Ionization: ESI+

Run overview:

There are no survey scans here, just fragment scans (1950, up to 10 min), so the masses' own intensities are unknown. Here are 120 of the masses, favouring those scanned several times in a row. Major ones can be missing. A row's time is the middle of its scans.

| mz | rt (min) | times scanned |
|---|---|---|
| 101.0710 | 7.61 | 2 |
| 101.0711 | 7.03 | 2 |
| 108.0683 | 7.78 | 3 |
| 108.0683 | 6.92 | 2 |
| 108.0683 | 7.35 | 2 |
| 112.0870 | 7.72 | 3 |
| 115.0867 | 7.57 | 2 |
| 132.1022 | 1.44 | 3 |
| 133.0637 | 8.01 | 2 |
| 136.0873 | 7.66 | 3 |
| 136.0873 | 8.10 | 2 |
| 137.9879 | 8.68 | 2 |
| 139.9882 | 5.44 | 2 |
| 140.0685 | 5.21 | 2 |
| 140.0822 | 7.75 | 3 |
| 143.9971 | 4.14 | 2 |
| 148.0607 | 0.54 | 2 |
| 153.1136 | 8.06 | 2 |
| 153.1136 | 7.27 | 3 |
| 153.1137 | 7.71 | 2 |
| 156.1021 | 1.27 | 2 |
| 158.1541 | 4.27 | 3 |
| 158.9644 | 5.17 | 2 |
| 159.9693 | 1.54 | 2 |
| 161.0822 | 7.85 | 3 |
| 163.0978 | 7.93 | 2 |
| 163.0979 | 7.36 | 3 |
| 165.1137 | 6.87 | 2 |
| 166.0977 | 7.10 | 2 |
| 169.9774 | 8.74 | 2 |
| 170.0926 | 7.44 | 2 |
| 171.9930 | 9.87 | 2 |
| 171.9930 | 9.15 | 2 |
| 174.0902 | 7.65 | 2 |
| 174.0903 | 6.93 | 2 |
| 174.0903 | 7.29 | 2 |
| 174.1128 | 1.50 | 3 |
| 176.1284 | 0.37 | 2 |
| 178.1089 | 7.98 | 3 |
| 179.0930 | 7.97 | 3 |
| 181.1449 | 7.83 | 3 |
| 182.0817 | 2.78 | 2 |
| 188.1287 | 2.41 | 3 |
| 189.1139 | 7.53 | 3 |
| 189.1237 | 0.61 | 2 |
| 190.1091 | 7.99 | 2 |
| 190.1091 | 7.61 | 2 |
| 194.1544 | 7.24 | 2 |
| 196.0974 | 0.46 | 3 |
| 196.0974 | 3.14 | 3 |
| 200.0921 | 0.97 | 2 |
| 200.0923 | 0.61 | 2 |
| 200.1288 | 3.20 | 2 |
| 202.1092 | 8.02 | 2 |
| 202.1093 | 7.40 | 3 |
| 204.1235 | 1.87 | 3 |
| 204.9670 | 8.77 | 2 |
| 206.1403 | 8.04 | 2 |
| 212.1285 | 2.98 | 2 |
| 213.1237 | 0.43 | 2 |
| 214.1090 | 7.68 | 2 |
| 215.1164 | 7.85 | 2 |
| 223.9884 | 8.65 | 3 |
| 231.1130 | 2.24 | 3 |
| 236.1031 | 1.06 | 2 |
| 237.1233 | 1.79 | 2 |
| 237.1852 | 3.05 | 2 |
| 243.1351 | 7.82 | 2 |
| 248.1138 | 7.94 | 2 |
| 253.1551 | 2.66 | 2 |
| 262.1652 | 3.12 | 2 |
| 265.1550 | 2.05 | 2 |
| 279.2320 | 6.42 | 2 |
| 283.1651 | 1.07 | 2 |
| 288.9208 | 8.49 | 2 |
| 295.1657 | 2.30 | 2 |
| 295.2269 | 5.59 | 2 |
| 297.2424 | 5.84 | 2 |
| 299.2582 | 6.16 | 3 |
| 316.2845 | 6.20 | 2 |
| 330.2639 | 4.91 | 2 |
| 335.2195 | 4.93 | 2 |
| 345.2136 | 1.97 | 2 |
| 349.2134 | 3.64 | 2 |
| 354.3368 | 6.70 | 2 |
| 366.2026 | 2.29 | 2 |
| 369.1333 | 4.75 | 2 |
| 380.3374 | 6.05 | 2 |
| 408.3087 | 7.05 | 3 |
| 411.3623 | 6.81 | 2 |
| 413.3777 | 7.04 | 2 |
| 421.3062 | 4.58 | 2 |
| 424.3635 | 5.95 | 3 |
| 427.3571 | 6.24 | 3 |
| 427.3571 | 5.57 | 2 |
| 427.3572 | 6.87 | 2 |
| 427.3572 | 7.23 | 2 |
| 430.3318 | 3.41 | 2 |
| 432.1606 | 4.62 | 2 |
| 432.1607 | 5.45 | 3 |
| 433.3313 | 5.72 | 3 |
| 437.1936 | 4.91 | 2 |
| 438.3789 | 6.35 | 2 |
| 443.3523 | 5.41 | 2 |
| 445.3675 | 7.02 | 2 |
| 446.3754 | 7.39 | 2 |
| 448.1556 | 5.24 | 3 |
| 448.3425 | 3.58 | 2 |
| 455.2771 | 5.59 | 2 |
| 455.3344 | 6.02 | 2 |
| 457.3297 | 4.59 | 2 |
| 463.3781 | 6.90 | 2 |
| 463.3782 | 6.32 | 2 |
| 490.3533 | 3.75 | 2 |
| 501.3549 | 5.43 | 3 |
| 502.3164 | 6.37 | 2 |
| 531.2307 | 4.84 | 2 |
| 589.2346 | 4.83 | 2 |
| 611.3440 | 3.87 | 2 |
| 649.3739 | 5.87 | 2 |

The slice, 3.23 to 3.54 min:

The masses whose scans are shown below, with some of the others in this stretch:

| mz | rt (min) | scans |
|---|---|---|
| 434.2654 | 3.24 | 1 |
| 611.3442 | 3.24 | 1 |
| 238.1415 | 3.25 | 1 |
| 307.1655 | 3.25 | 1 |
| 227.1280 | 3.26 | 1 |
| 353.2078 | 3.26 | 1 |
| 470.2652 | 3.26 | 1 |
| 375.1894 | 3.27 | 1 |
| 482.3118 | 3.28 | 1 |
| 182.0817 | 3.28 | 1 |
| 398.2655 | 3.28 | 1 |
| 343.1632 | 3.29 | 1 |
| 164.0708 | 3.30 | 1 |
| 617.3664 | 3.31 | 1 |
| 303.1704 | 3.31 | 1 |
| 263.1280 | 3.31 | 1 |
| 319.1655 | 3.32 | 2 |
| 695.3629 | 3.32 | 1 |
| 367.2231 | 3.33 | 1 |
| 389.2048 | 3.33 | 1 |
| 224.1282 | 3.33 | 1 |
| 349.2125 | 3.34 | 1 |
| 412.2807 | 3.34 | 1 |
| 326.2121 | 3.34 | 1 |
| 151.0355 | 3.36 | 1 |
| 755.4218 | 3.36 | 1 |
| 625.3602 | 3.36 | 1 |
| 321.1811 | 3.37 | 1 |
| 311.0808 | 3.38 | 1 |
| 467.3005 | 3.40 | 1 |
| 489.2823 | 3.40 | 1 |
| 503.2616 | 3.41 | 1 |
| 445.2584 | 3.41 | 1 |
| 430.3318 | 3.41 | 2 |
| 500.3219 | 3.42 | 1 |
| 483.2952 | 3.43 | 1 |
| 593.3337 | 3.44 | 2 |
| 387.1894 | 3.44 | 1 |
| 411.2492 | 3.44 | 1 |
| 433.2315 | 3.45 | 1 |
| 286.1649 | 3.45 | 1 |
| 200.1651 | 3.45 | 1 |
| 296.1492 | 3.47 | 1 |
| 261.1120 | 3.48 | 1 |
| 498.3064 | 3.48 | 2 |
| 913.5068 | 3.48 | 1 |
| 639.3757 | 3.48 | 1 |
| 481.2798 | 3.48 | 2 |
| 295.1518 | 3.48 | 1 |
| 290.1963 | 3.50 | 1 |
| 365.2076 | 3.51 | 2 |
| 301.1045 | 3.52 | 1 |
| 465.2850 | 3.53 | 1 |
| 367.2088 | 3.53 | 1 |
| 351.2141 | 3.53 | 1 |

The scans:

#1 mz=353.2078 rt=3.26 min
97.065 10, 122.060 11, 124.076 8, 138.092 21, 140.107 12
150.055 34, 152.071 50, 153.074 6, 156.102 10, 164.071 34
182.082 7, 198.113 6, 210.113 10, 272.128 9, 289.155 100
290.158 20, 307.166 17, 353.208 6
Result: Best ion formula, uncertain: C18H29N2O5+. Estimated probability 0.56.
Assigned peaks: 97.065: C6H9O+; 122.060: C7H8NO+; 124.076: C7H10NO+; 138.092: C8H12NO+; 140.107: C8H14NO+; 150.055: C8H8NO2+; 152.071: C8H10NO2+; 156.102: C8H14NO2+; 164.071: C9H10NO2+; 182.082: C9H12NO3+; 198.113: C10H16NO3+; 210.113: C11H16NO3+; 272.128: C16H18NO3+; 289.155: C16H21N2O3+; 307.166: C16H23N2O4+ (loss of C2H6O); 353.208: C18H29N2O5+ (precursor)

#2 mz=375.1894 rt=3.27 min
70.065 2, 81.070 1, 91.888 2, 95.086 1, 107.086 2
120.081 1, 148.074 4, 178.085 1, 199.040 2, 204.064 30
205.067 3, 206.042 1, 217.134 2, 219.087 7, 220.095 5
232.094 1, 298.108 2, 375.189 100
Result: Best ion formula, uncertain: C18H28N2NaO5+. Another ion of the same compound would help confirm this. Estimated probability 0.67.
Assigned peaks: 70.065: C4H8N+; 81.070: C6H9+; 95.086: C7H11+; 107.086: C8H11+; 120.081: C8H10N+; 148.074: C7H11NNaO+; 178.085: C8H13NNaO2+; 199.040: C12H7O3+; 204.064: C9H11NNaO3+; 206.042: C8H9NNaO4+; 217.134: C13H17N2O+; 219.087: C10H14NNaO3+•; 220.095: C10H15NNaO3+; 232.094: C11H15NNaO3+; 375.189: C18H28N2NaO5+ (precursor)

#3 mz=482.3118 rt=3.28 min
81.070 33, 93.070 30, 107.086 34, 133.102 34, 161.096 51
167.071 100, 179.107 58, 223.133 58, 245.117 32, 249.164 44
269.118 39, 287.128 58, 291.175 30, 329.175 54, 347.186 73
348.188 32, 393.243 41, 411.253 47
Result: Best ion formula, uncertain: C26H44NO7+. Another ion of the same compound would help confirm this. Estimated probability 0.61.
Assigned peaks: 81.070: C6H9+; 93.070: C7H9+; 107.086: C8H11+; 133.102: C10H13+; 161.096: C11H13O+; 167.071: C9H11O3+; 179.107: C11H15O2+; 223.133: C13H19O3+; 245.117: C15H17O3+; 249.164: C19H21+; 393.243: C26H33O3+; 411.253: C26H35O4+

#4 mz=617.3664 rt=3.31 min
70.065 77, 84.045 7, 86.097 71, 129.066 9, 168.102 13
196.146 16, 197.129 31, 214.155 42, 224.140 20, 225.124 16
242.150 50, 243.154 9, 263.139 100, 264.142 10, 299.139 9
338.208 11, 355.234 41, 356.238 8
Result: Likely formula C31H48N6O7 ([M+H]+, ion C31H49N6O7+). Estimated probability 0.92.
Assigned peaks: 70.065: C4H8N+; 84.045: C4H6NO+; 86.097: C5H12N+; 129.066: C5H9N2O2+; 168.102: C9H14NO2+; 196.146: C10H18N3O+; 197.129: C10H17N2O2+; 214.155: C10H20N3O2+; 224.140: C11H18N3O2+; 225.124: C11H17N2O3+; 242.150: C11H20N3O3+; 263.139: C14H19N2O3+; 299.139: C17H19N2O3+; 338.208: C17H28N3O4+; 355.234: C17H31N4O4+

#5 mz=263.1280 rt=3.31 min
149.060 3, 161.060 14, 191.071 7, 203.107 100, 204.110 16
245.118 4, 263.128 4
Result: Composition C15H19O4+; not identified further. Estimated probability 1.00.
Assigned peaks: 161.060: C10H9O2+; 191.071: C11H11O3+ (loss of C4H8O); 203.107: C13H15O2+ (loss of C2H4O2); 263.128: C15H19O4+ (precursor)

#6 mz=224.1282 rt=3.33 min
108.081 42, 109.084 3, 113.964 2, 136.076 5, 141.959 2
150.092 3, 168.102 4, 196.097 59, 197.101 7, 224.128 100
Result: Best ion formula, uncertain: C12H18NO3+. Estimated probability 0.62.
Assigned peaks: 108.081: C7H10N+; 136.076: C8H10NO+ (loss of C4H8O2); 150.092: C9H12NO+ (loss of C3H6O2); 168.102: C9H14NO2+ (loss of C3H4O); 196.097: C10H14NO3+ (loss of C2H4); 224.128: C12H18NO3+ (precursor)

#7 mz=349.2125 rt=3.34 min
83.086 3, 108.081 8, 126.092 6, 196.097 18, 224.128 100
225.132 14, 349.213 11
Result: Best formula C19H28N2O4 as [M+H]+; not identified further.
Assigned peaks: 108.081: C7H10N+; 126.092: C7H12NO+; 196.097: C10H14NO3+; 224.128: C12H18NO3+; 349.213: C19H29N2O4+ (precursor)

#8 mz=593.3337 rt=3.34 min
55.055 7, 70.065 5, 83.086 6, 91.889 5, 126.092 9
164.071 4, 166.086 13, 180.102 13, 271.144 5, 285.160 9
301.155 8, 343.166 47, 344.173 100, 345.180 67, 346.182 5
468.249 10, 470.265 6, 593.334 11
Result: Likely formula C33H44N4O6 ([M+H]+, ion C33H45N4O6+). Estimated probability 0.71.
Assigned peaks: 55.055: C4H7+; 70.065: C4H8N+; 83.086: C6H11+; 126.092: C7H12NO+; 166.086: C9H12NO2+; 180.102: C10H14NO2+; 271.144: C16H19N2O2+; 285.160: C17H21N2O2+; 301.155: C17H21N2O3+; 343.166: C19H23N2O4+; 344.173: C19H24N2O4+•; 468.249: C26H34N3O5+; 470.265: C26H36N3O5+; 593.334: C33H45N4O6+ (precursor)
Structure candidates for C33H44N4O6 [M+H]+, most likely first: 16% CCC1=C(C)C(Cc2[nH]c(C=C3N=C(CC4NC(=O)C(C)C4CC)C(C)=C3CCC(=O)O)c(CCC(=O)O)c2C)NC1=O (in silico); 84% something else

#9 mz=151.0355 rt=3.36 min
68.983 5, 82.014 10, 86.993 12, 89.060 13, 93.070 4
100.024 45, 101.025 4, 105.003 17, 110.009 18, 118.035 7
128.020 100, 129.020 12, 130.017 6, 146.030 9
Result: Reads as magnesium adduct ion (MgC5H7N2O2+). Estimated probability 0.79.

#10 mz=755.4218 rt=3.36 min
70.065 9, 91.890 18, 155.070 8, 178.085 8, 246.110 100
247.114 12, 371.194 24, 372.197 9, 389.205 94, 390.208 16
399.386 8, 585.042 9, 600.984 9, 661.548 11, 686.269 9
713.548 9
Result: By mass alone: 155.070 C8H11O3+, 70.065 C4H8N+.

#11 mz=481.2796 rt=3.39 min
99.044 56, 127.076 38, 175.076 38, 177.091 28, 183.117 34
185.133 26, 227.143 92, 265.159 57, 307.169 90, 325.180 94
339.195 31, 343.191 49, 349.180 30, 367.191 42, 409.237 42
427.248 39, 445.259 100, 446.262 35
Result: Best ion formula, uncertain: C26H41O8+. Another ion of the same compound would help confirm this. Estimated probability 0.86.
Assigned peaks: 99.044: C5H7O2+; 127.076: C7H11O2+; 175.076: C11H11O2+; 177.091: C11H13O2+; 183.117: C14H15+; 185.133: C14H17+; 227.143: C16H19O+; 349.180: C23H25O3+; 367.191: C23H27O4+; 409.237: C26H33O4+; 427.248: C26H35O5+ (loss of 3 H2O); 445.259: C26H37O6+ (loss of 2 H2O)

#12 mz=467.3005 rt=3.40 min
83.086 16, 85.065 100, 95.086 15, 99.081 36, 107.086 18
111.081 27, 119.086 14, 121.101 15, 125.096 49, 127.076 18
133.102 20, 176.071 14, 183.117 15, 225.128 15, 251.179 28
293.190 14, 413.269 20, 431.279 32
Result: Composition C26H43O7+; not identified further. This scan alone may not settle the call. Estimated probability 0.91.
Assigned peaks: 83.086: C6H11+; 85.065: C5H9O+; 95.086: C7H11+; 99.081: C6H11O+; 107.086: C8H11+; 111.081: C7H11O+; 119.086: C9H11+; 121.101: C9H13+; 125.096: C8H13O+; 127.076: C7H11O2+; 133.102: C10H13+; 183.117: C14H15+; 225.128: C16H17O+; 251.179: C19H23+; 413.269: C26H37O4+ (loss of 3 H2O); 431.279: C26H39O5+ (loss of 2 H2O)

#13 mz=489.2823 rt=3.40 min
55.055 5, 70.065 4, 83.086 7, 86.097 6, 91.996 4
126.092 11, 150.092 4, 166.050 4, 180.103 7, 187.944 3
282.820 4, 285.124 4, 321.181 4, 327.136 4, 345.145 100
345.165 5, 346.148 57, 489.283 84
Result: Best ion formula, uncertain: C26H42NaO7+. Another ion of the same compound would help confirm this. Some main peaks are unassigned, so the spectrum may be mixed.

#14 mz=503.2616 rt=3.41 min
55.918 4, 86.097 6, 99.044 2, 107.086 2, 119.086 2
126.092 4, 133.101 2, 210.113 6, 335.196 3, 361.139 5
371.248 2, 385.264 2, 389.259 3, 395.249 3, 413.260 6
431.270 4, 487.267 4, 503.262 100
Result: By mass alone: 133.101 C10H13+, 126.092 C7H12NO+, 119.086 C9H11+, 107.086 C8H11+, 99.044 C5H7O2+, 86.097 C5H12N+. Often a marker: 86.097 (leucine or isoleucine immonium); isomers are possible.

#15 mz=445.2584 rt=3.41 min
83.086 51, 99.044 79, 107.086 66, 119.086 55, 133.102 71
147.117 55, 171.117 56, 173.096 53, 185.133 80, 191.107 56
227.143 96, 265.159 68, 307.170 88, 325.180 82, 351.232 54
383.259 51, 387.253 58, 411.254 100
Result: Best ion formula, uncertain: C26H37O6+. Estimated probability 0.76.
Assigned peaks: 83.086: C6H11+; 99.044: C5H7O2+; 107.086: C8H11+; 119.086: C9H11+; 133.102: C10H13+; 147.117: C11H15+; 171.117: C13H15+; 173.096: C12H13O+; 185.133: C14H17+; 191.107: C12H15O2+; 227.143: C16H19O+; 265.159: C19H21O+; 325.180: C21H25O3+; 351.232: C24H31O2+ (loss of C2H6O4); 383.259: C25H35O3+ (loss of CH2O3); 387.253: C24H35O4+ (loss of C2H2O2)

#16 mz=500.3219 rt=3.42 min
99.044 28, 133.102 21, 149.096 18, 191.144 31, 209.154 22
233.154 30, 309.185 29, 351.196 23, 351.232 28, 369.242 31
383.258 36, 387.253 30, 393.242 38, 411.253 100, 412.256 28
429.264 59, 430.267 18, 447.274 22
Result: Likely formula C26H42O8 ([M+NH4]+, ion C26H46NO8+). Estimated probability 0.81.
Assigned peaks: 99.044: C5H7O2+; 133.102: C10H13+; 149.096: C10H13O+; 191.144: C13H19O+; 209.154: C13H21O2+; 233.154: C15H21O2+; 351.232: C24H31O2+; 369.242: C24H33O3+; 383.258: C25H35O3+; 387.253: C24H35O4+; 411.253: C26H35O4+; 429.264: C26H37O5+; 447.274: C26H39O6+ (loss of 2 H2O + NH3)

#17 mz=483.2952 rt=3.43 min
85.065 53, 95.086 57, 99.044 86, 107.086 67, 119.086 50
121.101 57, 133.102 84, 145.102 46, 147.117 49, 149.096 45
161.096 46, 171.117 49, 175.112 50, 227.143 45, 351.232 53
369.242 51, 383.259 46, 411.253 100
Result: Comes out with scan 16, and together they fit one molecule, C26H42O8, as [M+NH4]+ there and [M+H]+ here. That would make the ion C26H43O8+.
Assigned peaks: 85.065: C5H9O+; 95.086: C7H11+; 99.044: C5H7O2+; 107.086: C8H11+; 119.086: C9H11+; 121.101: C9H13+; 133.102: C10H13+; 145.102: C11H13+; 147.117: C11H15+; 149.096: C10H13O+; 161.096: C11H13O+; 171.117: C13H15+; 175.112: C12H15O+; 227.143: C16H19O+; 351.232: C24H31O2+; 369.242: C24H33O3+; 383.259: C25H35O3+; 411.253: C26H35O4+

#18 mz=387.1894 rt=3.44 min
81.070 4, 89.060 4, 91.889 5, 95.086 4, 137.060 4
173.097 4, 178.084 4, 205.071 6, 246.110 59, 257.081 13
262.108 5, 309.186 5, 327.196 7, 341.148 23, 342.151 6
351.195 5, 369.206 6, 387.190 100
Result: Best ion formula, uncertain: C19H28N2NaO5+. Estimated probability 0.76.
Assigned peaks: 81.070: C6H9+; 95.086: C7H11+; 137.060: C8H9O2+; 173.097: C12H13O+; 178.084: C8H13NNaO2+; 246.110: C12H17NNaO3+; 262.108: C14H16NO4+; 341.148: C17H22N2NaO4+ (loss of C2H6O); 387.190: C19H28N2NaO5+ (precursor)

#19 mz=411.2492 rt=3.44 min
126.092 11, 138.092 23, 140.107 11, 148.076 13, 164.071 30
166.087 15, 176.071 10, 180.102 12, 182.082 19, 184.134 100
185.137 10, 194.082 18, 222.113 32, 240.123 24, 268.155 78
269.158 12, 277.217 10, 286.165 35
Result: Best ion formula, uncertain: C21H35N2O6+. Estimated probability 0.59.
Assigned peaks: 126.092: C7H12NO+; 138.092: C8H12NO+; 140.107: C8H14NO+; 148.076: C9H10NO+; 164.071: C9H10NO2+; 166.087: C9H12NO2+; 176.071: C10H10NO2+; 180.102: C10H14NO2+; 182.082: C9H12NO3+; 184.134: C10H18NO2+; 194.082: C10H12NO3+; 222.113: C12H16NO3+; 240.123: C12H18NO4+; 268.155: C14H22NO4+; 277.217: C18H29O2+; 286.165: C14H24NO5+

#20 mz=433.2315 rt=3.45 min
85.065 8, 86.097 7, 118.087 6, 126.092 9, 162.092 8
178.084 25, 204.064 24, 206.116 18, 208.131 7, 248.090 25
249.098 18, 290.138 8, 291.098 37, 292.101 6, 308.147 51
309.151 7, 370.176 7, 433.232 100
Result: Likely formula C21H34N2O6 ([M+Na]+, ion C21H34N2NaO6+). Estimated probability 0.71.
Assigned peaks: 85.065: C5H9O+; 86.097: C5H12N+; 118.087: C5H12NO2+; 126.092: C7H12NO+; 162.092: C10H12NO+; 178.084: C8H13NNaO2+; 204.064: C9H11NNaO3+; 206.116: C10H17NNaO2+; 208.131: C10H19NNaO2+; 248.090: C11H15NNaO4+; 249.098: C11H16NNaO4+•; 308.147: C14H23NNaO5+; 433.232: C21H34N2NaO6+ (precursor)

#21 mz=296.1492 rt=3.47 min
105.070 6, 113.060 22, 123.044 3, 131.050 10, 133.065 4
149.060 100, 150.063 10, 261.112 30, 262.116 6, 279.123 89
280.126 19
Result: Likely formula C15H18O5 ([M+NH4]+, ion C15H22NO5+). Estimated probability 0.99.
Assigned peaks: 105.070: C8H9+; 113.060: C6H9O2+; 131.050: C9H7O+; 133.065: C9H9O+; 149.060: C9H9O2+; 261.112: C15H17O4+ (loss of H2O + NH3); 279.123: C15H19O5+ (loss of NH3)
Structure candidates for C15H18O5 [M+NH4]+, most likely first: 12% CC(CC(=O)CC(C)c1ccc(C(=O)O)cc1)C(=O)O (in silico); 88% something else

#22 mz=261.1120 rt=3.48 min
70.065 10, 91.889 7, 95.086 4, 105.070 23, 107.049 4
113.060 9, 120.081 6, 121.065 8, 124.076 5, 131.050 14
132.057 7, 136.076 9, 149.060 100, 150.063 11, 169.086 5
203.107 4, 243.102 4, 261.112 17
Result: Comes out with scan 21, and together they fit one molecule, C15H18O5, as [M+NH4]+ there and [M+H-H2O]+ here. So this ion is probably C15H17O4+.
Assigned peaks: 105.070: C8H9+; 113.060: C6H9O2+; 121.065: C8H9O+; 131.050: C9H7O+; 149.060: C9H9O2+; 169.086: C9H13O3+ (loss of C6H4O); 261.112: C15H17O4+ (precursor)

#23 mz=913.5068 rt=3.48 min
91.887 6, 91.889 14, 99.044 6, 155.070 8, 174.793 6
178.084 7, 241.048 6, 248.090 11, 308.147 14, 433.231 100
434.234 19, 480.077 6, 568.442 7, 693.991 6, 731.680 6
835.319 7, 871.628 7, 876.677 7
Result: By mass alone: 155.070 C8H11O3+, 99.044 C5H7O2+.

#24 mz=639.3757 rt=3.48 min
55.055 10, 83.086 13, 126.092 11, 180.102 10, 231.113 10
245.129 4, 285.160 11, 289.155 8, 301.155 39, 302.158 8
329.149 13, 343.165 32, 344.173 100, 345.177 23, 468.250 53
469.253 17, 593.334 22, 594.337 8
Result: Best ion formula, uncertain: C35H51N4O7+. Estimated probability 0.77. Likely class: Tetrapyrroles and derivatives.
Assigned peaks: 55.055: C4H7+; 83.086: C6H11+; 126.092: C7H12NO+; 180.102: C10H14NO2+; 231.113: C13H15N2O2+; 285.160: C17H21N2O2+; 289.155: C16H21N2O3+; 301.155: C17H21N2O3+; 329.149: C18H21N2O4+; 343.165: C19H23N2O4+; 344.173: C19H24N2O4+•; 468.250: C26H34N3O5+; 593.334: C33H45N4O6+ (loss of C2H6O)

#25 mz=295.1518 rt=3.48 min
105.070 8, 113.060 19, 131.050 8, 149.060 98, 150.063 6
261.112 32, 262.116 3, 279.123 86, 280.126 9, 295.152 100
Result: Composition C14H24NaO5+; not identified further. Another ion of the same compound would help confirm this.

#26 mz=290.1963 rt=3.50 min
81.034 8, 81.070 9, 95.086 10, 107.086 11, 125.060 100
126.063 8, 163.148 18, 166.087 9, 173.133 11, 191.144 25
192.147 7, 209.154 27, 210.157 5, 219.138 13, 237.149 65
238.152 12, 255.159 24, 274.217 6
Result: Likely formula C14H24O5 ([M+NH4]+, ion C14H28NO5+). Estimated probability 0.99.
Assigned peaks: 81.034: C5H5O+; 81.070: C6H9+; 95.086: C7H11+; 107.086: C8H11+; 125.060: C7H9O2+; 163.148: C12H19+; 173.133: C13H17+; 191.144: C13H19O+; 209.154: C13H21O2+; 219.138: C14H19O2+; 237.149: C14H21O3+ (loss of 2 H2O + NH3); 255.159: C14H23O4+ (loss of H2O + NH3)

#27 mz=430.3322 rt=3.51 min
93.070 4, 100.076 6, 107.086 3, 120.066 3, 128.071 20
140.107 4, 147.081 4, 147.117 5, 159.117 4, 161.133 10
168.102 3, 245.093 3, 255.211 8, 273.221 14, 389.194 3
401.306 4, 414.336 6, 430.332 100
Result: Best ion formula, uncertain: C27H44NO3+. Estimated probability 0.87.
Assigned peaks: 93.070: C7H9+; 100.076: C5H10NO+; 107.086: C8H11+; 120.066: C4H10NO3+; 128.071: C6H10NO2+; 140.107: C8H14NO+; 147.081: C10H11O+; 147.117: C11H15+; 159.117: C12H15+; 161.133: C12H17+; 168.102: C9H14NO2+; 255.211: C19H27+; 273.221: C19H29O+; 401.306: C26H41O3+ (loss of CH3N); 430.332: C27H44NO3+ (precursor)

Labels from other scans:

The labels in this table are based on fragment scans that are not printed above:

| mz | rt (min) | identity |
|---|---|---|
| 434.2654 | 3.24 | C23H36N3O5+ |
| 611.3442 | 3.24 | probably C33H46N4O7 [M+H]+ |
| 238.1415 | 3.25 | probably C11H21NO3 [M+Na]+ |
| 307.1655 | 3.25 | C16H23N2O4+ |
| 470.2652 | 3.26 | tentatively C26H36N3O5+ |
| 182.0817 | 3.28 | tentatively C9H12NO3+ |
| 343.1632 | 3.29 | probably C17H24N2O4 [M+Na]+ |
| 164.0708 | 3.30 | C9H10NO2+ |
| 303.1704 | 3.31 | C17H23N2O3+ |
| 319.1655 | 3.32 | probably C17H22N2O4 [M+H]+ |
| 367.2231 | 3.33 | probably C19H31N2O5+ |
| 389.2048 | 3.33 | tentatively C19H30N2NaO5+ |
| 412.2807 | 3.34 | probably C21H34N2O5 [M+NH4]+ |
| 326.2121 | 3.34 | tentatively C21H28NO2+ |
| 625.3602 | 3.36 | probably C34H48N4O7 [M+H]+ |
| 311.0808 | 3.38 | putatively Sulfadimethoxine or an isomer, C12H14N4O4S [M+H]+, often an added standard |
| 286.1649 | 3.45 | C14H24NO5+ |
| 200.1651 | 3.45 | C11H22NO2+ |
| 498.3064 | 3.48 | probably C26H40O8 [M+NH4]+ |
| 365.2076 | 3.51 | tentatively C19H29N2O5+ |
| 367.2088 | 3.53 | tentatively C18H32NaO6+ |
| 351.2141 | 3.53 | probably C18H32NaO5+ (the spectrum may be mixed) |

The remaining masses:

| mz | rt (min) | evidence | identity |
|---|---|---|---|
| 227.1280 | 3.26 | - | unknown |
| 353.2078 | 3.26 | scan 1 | tentatively C18H29N2O5+ |
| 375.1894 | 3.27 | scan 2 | tentatively C18H28N2NaO5+ |
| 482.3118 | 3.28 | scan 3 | tentatively C26H44NO7+ |
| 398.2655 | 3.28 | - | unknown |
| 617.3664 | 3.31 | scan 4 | probably C31H48N6O7 [M+H]+ |
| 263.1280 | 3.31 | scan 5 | C15H19O4+ |
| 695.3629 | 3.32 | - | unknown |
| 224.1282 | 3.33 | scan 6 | tentatively C12H18NO3+ |
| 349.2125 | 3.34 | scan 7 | probably C19H28N2O4 [M+H]+ |
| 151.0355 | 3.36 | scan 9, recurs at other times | probably a magnesium adduct ion (perhaps background, or a peak's tail) |
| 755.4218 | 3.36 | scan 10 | unknown |
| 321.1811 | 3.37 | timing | probably [M+H]+ of the molecule that gives 343.1632 (C17H24N2O4) |
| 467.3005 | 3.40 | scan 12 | probably C26H43O7+ |
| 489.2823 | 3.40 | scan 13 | tentatively C26H42NaO7+ (the spectrum may be mixed) |
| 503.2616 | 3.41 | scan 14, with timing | probably [M+Na]+ of the molecule that gives 498.3064 (C26H40O8) |
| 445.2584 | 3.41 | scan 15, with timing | probably [M+H-2H2O]+ of the molecule that gives 498.3064 (C26H40O8) |
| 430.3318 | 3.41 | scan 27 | tentatively C27H44NO3+ |
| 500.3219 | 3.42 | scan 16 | probably C26H42O8 [M+NH4]+ |
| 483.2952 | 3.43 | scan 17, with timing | probably [M+H]+ of the molecule that gives 500.3219 (C26H42O8) |
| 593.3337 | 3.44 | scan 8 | probably C33H44N4O6 [M+H]+ |
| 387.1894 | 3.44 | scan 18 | tentatively C19H28N2NaO5+ |
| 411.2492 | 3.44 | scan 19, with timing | probably [M+H]+ of the molecule that gives 433.2315 (C21H34N2O6) |
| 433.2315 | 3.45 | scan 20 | probably C21H34N2O6 [M+Na]+ |
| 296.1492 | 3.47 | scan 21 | probably C15H18O5 [M+NH4]+ |
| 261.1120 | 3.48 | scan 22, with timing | probably [M+H-H2O]+ of the molecule that gives 296.1492 (C15H18O5) |
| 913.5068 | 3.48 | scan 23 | unknown |
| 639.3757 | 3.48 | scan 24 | tentatively C35H51N4O7+ |
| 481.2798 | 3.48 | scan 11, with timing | probably [M+H]+ of the molecule that gives 498.3064 (C26H40O8) |
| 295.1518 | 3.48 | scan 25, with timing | probably [M+Na]+ of the molecule that gives 290.1963 (C14H24O5) |
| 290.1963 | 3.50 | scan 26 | probably C14H24O5 [M+NH4]+ |
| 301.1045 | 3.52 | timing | probably [M+Na]+ of the molecule that gives 296.1492 (C15H18O5) |
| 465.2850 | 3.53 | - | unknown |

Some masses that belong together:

- At 3.29 min, 2 masses probably come from one molecule, C17H24N2O4: 343.1632 [M+Na]+ and 321.1811 [M+H]+.
- At 3.42 min, 2 masses probably come from one molecule, C26H42O8: 500.3219 [M+NH4]+ and 483.2952 [M+H]+.
- At 3.45 min, 2 masses probably come from one molecule, C21H34N2O6: 433.2315 [M+Na]+ and 411.2492 [M+H]+.
- At 3.47 min, 3 masses probably come from one molecule, C15H18O5: 296.1492 [M+NH4]+, 301.1045 [M+Na]+ and 261.1120 [M+H-H2O]+.
- At 3.48 min, 4 masses probably come from one molecule, C26H40O8: 498.3064 [M+NH4]+, 481.2798 [M+H]+, 503.2616 [M+Na]+ and 445.2584 [M+H-2H2O]+.
- At 3.50 min, 2 masses probably come from one molecule, C14H24O5: 290.1963 [M+NH4]+ and 295.1518 [M+Na]+.